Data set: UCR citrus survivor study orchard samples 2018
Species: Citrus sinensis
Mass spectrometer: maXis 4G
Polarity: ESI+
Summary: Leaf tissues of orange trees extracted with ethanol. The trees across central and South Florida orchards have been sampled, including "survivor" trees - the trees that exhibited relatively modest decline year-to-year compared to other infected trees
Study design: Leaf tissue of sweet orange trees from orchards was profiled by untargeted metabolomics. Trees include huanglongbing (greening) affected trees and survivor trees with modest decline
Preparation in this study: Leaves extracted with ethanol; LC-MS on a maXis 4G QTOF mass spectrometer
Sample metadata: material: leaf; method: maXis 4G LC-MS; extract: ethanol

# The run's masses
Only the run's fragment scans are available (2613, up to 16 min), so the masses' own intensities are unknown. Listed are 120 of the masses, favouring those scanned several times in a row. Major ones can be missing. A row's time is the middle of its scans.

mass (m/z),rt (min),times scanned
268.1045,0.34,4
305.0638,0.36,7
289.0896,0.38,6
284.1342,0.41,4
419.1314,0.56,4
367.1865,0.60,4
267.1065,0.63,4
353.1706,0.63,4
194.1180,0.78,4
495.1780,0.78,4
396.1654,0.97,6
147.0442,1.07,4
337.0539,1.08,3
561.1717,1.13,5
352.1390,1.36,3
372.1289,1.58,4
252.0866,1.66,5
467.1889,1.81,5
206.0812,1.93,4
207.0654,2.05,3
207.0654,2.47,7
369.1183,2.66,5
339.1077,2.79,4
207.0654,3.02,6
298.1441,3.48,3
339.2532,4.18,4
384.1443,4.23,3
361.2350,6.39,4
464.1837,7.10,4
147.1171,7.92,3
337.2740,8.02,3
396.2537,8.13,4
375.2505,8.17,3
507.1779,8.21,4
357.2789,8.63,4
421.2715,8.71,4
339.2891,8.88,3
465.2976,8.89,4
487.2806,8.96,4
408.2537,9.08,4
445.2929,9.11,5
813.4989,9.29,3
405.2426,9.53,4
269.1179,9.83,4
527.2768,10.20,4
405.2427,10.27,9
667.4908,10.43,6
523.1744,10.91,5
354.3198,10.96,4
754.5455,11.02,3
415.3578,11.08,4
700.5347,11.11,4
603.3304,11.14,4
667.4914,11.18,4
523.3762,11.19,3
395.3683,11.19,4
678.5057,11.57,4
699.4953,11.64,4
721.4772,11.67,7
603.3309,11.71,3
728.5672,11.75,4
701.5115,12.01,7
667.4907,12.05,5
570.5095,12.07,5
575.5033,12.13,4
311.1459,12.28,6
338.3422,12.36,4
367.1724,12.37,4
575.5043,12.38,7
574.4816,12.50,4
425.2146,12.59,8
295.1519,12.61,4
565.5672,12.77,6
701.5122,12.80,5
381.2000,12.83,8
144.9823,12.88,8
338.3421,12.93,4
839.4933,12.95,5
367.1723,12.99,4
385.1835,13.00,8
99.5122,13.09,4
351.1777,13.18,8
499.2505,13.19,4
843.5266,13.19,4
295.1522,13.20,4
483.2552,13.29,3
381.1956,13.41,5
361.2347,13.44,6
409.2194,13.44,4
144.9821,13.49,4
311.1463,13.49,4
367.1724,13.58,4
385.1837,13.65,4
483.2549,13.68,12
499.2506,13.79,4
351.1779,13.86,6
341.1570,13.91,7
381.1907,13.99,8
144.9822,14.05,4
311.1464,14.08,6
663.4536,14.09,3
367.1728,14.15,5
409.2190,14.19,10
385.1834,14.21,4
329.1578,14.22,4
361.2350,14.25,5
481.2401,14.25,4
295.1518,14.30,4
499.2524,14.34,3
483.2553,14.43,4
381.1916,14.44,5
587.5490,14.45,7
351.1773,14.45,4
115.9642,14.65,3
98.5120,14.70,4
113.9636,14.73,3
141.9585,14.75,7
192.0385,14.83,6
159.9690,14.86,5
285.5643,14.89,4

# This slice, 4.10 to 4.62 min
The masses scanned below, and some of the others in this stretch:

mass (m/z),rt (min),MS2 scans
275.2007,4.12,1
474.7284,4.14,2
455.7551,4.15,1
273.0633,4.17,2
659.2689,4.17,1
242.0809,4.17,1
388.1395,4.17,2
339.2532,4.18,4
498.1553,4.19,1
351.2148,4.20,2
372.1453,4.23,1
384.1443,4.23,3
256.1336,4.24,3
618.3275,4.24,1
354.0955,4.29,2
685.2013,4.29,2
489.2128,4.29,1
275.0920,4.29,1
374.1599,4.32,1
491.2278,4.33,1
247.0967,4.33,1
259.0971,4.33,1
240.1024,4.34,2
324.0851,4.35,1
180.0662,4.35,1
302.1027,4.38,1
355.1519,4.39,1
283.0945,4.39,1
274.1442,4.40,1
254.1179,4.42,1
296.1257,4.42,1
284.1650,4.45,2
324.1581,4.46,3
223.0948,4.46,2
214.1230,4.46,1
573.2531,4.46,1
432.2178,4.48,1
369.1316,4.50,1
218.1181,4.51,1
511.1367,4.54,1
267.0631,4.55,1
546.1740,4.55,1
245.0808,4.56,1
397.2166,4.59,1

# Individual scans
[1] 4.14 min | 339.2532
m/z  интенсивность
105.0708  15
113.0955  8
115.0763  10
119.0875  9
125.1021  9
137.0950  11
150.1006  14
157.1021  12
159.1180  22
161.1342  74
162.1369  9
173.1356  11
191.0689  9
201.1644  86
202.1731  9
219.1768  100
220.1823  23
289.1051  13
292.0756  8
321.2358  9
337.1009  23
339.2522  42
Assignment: Tentative composition C20H35O4+. Much of the strong signal is not assigned to this ion.

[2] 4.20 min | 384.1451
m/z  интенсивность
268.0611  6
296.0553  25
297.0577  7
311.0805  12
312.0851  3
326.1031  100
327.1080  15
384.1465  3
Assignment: Tentative composition C21H22NO6+. Another ion of the same compound would help confirm this. Confidence 0.80.
Peak formulas, by exact mass:
m/z 384.1465 precursor
m/z 326.1031 C18H16NO5+ (C3H6O lost)
m/z 311.0805 C17H13NO5+•
m/z 296.0553 C16H10NO5+ (C5H12O lost)
m/z 268.0611 C15H10NO4+ (C6H12O2 lost)

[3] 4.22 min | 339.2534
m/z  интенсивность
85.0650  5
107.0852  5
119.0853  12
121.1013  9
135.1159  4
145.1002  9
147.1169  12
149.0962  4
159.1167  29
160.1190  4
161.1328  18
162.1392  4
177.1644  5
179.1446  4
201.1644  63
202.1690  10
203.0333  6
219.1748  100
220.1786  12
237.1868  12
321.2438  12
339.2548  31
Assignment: Ion formula C20H35O4+; adduct and structure open. Confidence 1.00.
Peak formulas, by exact mass:
m/z 339.2548 precursor
m/z 321.2438 C20H33O3+ (H2O lost)
m/z 219.1748 C15H23O+ (C5H12O3 lost)
m/z 177.1644 C13H21+ (C7H14O4 lost)
m/z 161.1328 C12H17+ (C8H18O4 lost)
m/z 159.1167 C12H15+
m/z 147.1169 C11H15+ (C9H20O4 lost)
m/z 145.1002 C11H13+
m/z 121.1013 C9H13+
m/z 119.0853 C9H11+
m/z 107.0852 C8H11+
m/z 85.0650 C5H9O+

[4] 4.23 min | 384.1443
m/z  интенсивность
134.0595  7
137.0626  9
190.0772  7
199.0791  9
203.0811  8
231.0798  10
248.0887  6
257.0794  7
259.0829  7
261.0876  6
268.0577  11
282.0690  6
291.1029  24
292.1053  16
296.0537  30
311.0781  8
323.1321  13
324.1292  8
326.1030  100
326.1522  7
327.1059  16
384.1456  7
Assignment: Tentative composition C21H22NO6+. Confidence 0.58.
Peak formulas, by exact mass:
m/z 384.1456 precursor
m/z 326.1030 C18H16NO5+ (C3H6O lost)
m/z 296.0537 C16H10NO5+ (C5H12O lost)
m/z 291.1029 C19H15O3+ (C2H7NO3 lost)
m/z 257.0794 C15H13O4+ (C6H9NO2 lost)
m/z 231.0798 C17H11O+ (C4H11NO5 lost)
m/z 134.0595 C8H8NO+

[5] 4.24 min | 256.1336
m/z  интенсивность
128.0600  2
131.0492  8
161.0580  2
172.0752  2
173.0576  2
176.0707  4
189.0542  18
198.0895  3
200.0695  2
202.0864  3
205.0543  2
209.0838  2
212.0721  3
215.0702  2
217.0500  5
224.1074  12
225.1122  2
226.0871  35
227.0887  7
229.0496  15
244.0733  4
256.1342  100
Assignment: Ion formula C16H18NO2+; adduct and structure open. Confidence 0.93.
Peak formulas, by exact mass:
m/z 256.1342 precursor
m/z 226.0871 C14H12NO2+ (C2H6 lost)
m/z 224.1074 C15H14NO+ (CH4O lost)
m/z 202.0864 C12H12NO2+ (C4H6 lost)
m/z 200.0695 C12H10NO2+ (C4H8 lost)
m/z 176.0707 C10H10NO2+ (C6H8 lost)
m/z 172.0752 C11H10NO+ (C5H8O lost)
m/z 131.0492 C9H7O+ (C7H11NO lost)

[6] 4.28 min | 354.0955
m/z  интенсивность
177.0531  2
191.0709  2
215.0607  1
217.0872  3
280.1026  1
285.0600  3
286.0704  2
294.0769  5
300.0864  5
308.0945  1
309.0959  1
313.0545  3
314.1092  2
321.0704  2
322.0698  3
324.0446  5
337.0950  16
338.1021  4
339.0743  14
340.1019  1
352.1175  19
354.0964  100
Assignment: Ion formula C17H17NNaO6+; adduct and structure open. Another ion of the same compound would help confirm this.

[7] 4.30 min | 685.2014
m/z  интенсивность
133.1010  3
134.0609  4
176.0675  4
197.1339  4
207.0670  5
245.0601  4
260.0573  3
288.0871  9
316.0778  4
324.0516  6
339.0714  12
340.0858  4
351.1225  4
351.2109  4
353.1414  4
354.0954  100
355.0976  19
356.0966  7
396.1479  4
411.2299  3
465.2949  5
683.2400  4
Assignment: Tentative composition C34H34N2NaO12+. Another ion of the same compound would help confirm this. Confidence 0.63.
Peak formulas, by exact mass:
m/z 339.0714 C15H15O9+
m/z 324.0516 C17H10NO6+
m/z 288.0871 C15H14NO5+

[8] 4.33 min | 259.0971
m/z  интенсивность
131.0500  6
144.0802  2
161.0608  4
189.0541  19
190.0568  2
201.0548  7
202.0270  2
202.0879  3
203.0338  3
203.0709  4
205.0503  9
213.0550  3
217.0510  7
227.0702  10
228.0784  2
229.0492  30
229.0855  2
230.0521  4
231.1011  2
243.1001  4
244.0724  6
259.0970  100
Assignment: Likely formula C15H14O4 ([M+H]+, ion C15H15O4+). Confidence 0.89.
Chance of each structure for C15H14O4 [M+H]+:
0.24 Xanthoxyletin, COc1c2c(cc3oc(=O)ccc13)OC(C)(C)C=C2
0.07 5-Methoxyseselin, COc1cc2c(c3oc(=O)ccc13)C=CC(C)(C)O2
0.69 not listed
Peak formulas, by exact mass:
m/z 259.0970 precursor
m/z 244.0724 C14H12O4+•
m/z 231.1011 C14H15O3+ (CO lost)
m/z 229.0855 C14H13O3+ (CH2O lost)
m/z 229.0492 C13H9O4+ (C2H6 lost)
m/z 227.0702 C14H11O3+ (CH4O lost)
m/z 213.0550 C13H9O3+ (C2H6O lost)
m/z 205.0503 C11H9O4+ (C4H6 lost)
m/z 203.0709 C12H11O3+ (C3H4O lost)
m/z 203.0338 C11H7O4+ (C4H8 lost)
m/z 201.0548 C12H9O3+ (C3H6O lost)
m/z 189.0541 C11H9O3+ (C4H6O lost)
m/z 131.0500 C9H7O+ (C6H8O3 lost)

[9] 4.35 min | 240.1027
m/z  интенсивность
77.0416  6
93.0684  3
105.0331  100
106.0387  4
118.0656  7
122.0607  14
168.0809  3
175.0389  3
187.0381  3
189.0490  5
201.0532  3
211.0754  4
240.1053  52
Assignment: Ranked ion formulas (unconfirmed): C15H14NO2+, score 0.73. The first would be C15H13NO2 as [M+H]+. Assuming C15H14NO2+: fragment formulas: 122.0607 C7H8NO+, 118.0656 C8H8N+, 105.0331 C7H5O+. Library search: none.

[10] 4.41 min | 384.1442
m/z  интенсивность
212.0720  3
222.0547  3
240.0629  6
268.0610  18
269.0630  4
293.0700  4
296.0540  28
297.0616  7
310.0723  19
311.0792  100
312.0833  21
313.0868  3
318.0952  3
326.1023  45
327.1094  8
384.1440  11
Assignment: Likely formula C21H21NO6 ([M+H]+, ion C21H22NO6+). Confidence 0.74.
Peak formulas, by exact mass:
m/z 384.1440 precursor
m/z 326.1023 C18H16NO5+ (C3H6O lost)
m/z 311.0792 C17H13NO5+•
m/z 310.0723 C17H12NO5+ (C4H10O lost)
m/z 296.0540 C16H10NO5+ (C5H12O lost)
m/z 268.0610 C15H10NO4+ (C6H12O2 lost)

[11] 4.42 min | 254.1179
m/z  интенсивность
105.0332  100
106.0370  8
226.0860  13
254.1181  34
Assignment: Ion formula C16H16NO2+; adduct and structure open. A better scan would help confirm this. Confidence 0.97.
Peak formulas, by exact mass:
m/z 254.1181 precursor
m/z 226.0860 C14H12NO2+ (C2H4 lost)
m/z 105.0332 C7H5O+ (C9H11NO lost)

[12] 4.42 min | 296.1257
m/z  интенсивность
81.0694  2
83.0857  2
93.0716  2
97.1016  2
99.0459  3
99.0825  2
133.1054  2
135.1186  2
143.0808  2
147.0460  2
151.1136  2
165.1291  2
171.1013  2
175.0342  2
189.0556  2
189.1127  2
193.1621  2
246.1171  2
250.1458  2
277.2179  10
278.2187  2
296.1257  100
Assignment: Ion formula C16H19NNaO3+; adduct and structure open. Another ion of the same compound would help confirm this.

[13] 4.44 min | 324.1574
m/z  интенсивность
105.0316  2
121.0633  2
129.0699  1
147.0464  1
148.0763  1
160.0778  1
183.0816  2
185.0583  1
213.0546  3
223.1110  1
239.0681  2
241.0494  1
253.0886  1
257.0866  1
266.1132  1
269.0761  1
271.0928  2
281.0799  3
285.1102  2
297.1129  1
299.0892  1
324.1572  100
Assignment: Tentative composition C20H22NO3+. A better scan would help confirm this.

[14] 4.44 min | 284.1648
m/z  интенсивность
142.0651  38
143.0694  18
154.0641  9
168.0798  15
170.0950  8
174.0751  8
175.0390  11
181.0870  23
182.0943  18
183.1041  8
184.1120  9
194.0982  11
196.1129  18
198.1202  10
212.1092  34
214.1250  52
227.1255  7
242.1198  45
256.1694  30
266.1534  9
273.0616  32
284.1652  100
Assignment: Tentative composition C18H22NO2+. A better scan would help confirm this.

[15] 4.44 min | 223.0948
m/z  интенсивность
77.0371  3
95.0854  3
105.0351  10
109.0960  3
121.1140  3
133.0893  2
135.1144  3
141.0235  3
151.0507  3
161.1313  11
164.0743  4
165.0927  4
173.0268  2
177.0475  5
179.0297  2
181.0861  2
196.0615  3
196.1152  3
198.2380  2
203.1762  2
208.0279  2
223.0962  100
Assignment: Precursor loses C6H10O4 to 77.0371. Fragments with one fitting formula: 95.0854 C7H11+. Formula: undetermined. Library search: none.

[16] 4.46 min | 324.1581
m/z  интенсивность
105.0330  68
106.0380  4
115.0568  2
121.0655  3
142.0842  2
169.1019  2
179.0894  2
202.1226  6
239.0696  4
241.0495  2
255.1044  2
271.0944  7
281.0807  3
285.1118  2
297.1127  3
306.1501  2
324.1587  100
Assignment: Tentative composition C20H22NO3+. A better scan would help confirm this. Confidence 0.75.
Peak formulas, by exact mass:
m/z 324.1587 precursor
m/z 239.0696 C15H11O3+ (C5H11N lost)
m/z 202.1226 C13H16NO+ (C7H6O2 lost)
m/z 105.0330 C7H5O+

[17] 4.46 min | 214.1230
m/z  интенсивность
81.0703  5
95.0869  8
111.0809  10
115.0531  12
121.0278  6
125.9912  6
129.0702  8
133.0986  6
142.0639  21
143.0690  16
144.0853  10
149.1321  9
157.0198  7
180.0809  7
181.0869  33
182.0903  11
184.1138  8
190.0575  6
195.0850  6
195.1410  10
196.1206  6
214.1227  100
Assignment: Tentative composition C14H16NO+.

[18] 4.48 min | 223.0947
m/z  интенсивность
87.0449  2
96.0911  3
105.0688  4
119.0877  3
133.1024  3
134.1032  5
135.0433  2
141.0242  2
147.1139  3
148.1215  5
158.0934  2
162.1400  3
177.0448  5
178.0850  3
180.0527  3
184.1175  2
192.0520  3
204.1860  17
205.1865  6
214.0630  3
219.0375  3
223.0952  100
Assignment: Tentative composition C10H16NaO4+. Another ion of the same compound would help confirm this.

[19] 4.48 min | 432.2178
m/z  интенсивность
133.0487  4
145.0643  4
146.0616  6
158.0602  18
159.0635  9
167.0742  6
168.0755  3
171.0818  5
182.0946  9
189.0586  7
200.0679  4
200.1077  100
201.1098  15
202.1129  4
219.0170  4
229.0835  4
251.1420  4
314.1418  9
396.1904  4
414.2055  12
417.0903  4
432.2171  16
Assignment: Tentative composition C27H30NO4+. Confidence 0.83.
Peak formulas, by exact mass:
m/z 432.2171 precursor
m/z 414.2055 C27H28NO3+ (H2O lost)
m/z 251.1420 C18H19O+ (C9H11NO3 lost)
m/z 200.1077 C13H14NO+
m/z 158.0602 C10H8NO+

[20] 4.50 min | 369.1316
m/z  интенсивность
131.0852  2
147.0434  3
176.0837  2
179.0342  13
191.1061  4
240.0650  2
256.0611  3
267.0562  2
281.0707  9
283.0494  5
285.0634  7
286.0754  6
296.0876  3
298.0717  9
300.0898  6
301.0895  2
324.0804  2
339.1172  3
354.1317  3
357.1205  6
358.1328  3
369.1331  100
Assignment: Tentative composition C19H22NaO6+. A better scan would help confirm this.

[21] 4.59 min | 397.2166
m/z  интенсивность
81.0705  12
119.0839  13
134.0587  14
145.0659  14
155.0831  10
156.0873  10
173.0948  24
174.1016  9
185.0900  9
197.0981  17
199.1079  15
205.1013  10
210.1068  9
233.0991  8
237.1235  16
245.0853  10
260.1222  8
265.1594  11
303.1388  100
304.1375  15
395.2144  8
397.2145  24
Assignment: Fragments with one fitting formula: 81.0705 C6H9+. Formula: undetermined. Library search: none.

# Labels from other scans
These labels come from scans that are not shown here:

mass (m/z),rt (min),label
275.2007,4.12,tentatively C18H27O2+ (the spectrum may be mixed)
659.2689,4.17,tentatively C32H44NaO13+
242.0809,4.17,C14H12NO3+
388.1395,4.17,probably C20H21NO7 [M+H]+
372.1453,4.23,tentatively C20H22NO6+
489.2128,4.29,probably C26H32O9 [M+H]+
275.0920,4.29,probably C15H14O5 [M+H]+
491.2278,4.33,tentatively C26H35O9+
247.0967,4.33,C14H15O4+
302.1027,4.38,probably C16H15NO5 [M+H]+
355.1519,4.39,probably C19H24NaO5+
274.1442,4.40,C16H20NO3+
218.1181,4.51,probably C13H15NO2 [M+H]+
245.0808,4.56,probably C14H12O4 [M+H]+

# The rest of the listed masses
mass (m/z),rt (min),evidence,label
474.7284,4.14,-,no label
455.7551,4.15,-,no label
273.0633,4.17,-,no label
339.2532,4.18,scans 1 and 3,tentatively C20H35O4+ (the spectrum may be mixed)
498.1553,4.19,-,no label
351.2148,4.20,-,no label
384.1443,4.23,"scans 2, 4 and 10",probably C21H21NO6 [M+H]+
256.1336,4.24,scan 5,C16H18NO2+
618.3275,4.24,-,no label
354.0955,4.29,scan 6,probably C17H17NNaO6+
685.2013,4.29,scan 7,tentatively C34H34N2NaO12+
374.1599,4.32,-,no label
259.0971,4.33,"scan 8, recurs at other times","probably C15H14O4 [M+H]+ (perhaps background, or a peak's tail)"
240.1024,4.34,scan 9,no label
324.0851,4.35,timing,probably [M+Na]+ of the molecule that gives 302.1027 (C16H15NO5)
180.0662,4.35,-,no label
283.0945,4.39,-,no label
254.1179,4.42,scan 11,probably C16H16NO2+
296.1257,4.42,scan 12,probably C16H19NNaO3+
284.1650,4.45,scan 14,tentatively C18H22NO2+
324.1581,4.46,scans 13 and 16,tentatively C20H22NO3+
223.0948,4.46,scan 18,tentatively C10H16NaO4+
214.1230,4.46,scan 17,tentatively C14H16NO+
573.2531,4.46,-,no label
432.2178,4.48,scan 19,tentatively C27H30NO4+
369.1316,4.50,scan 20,tentatively C19H22NaO6+
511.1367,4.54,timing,probably [2M+Na]+ of the molecule that gives 245.0808 (C14H12O4)
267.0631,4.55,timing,probably [M+Na]+ of the molecule that gives 245.0808 (C14H12O4)
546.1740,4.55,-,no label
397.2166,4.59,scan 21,no label

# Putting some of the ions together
- At 4.38 min, 2 masses probably come from one molecule, C16H15NO5: 302.1027 [M+H]+ and 324.0851 [M+Na]+.
- At 4.56 min, 3 masses probably come from one molecule, C14H12O4: 245.0808 [M+H]+, 267.0631 [M+Na]+ and 511.1367 [2M+Na]+.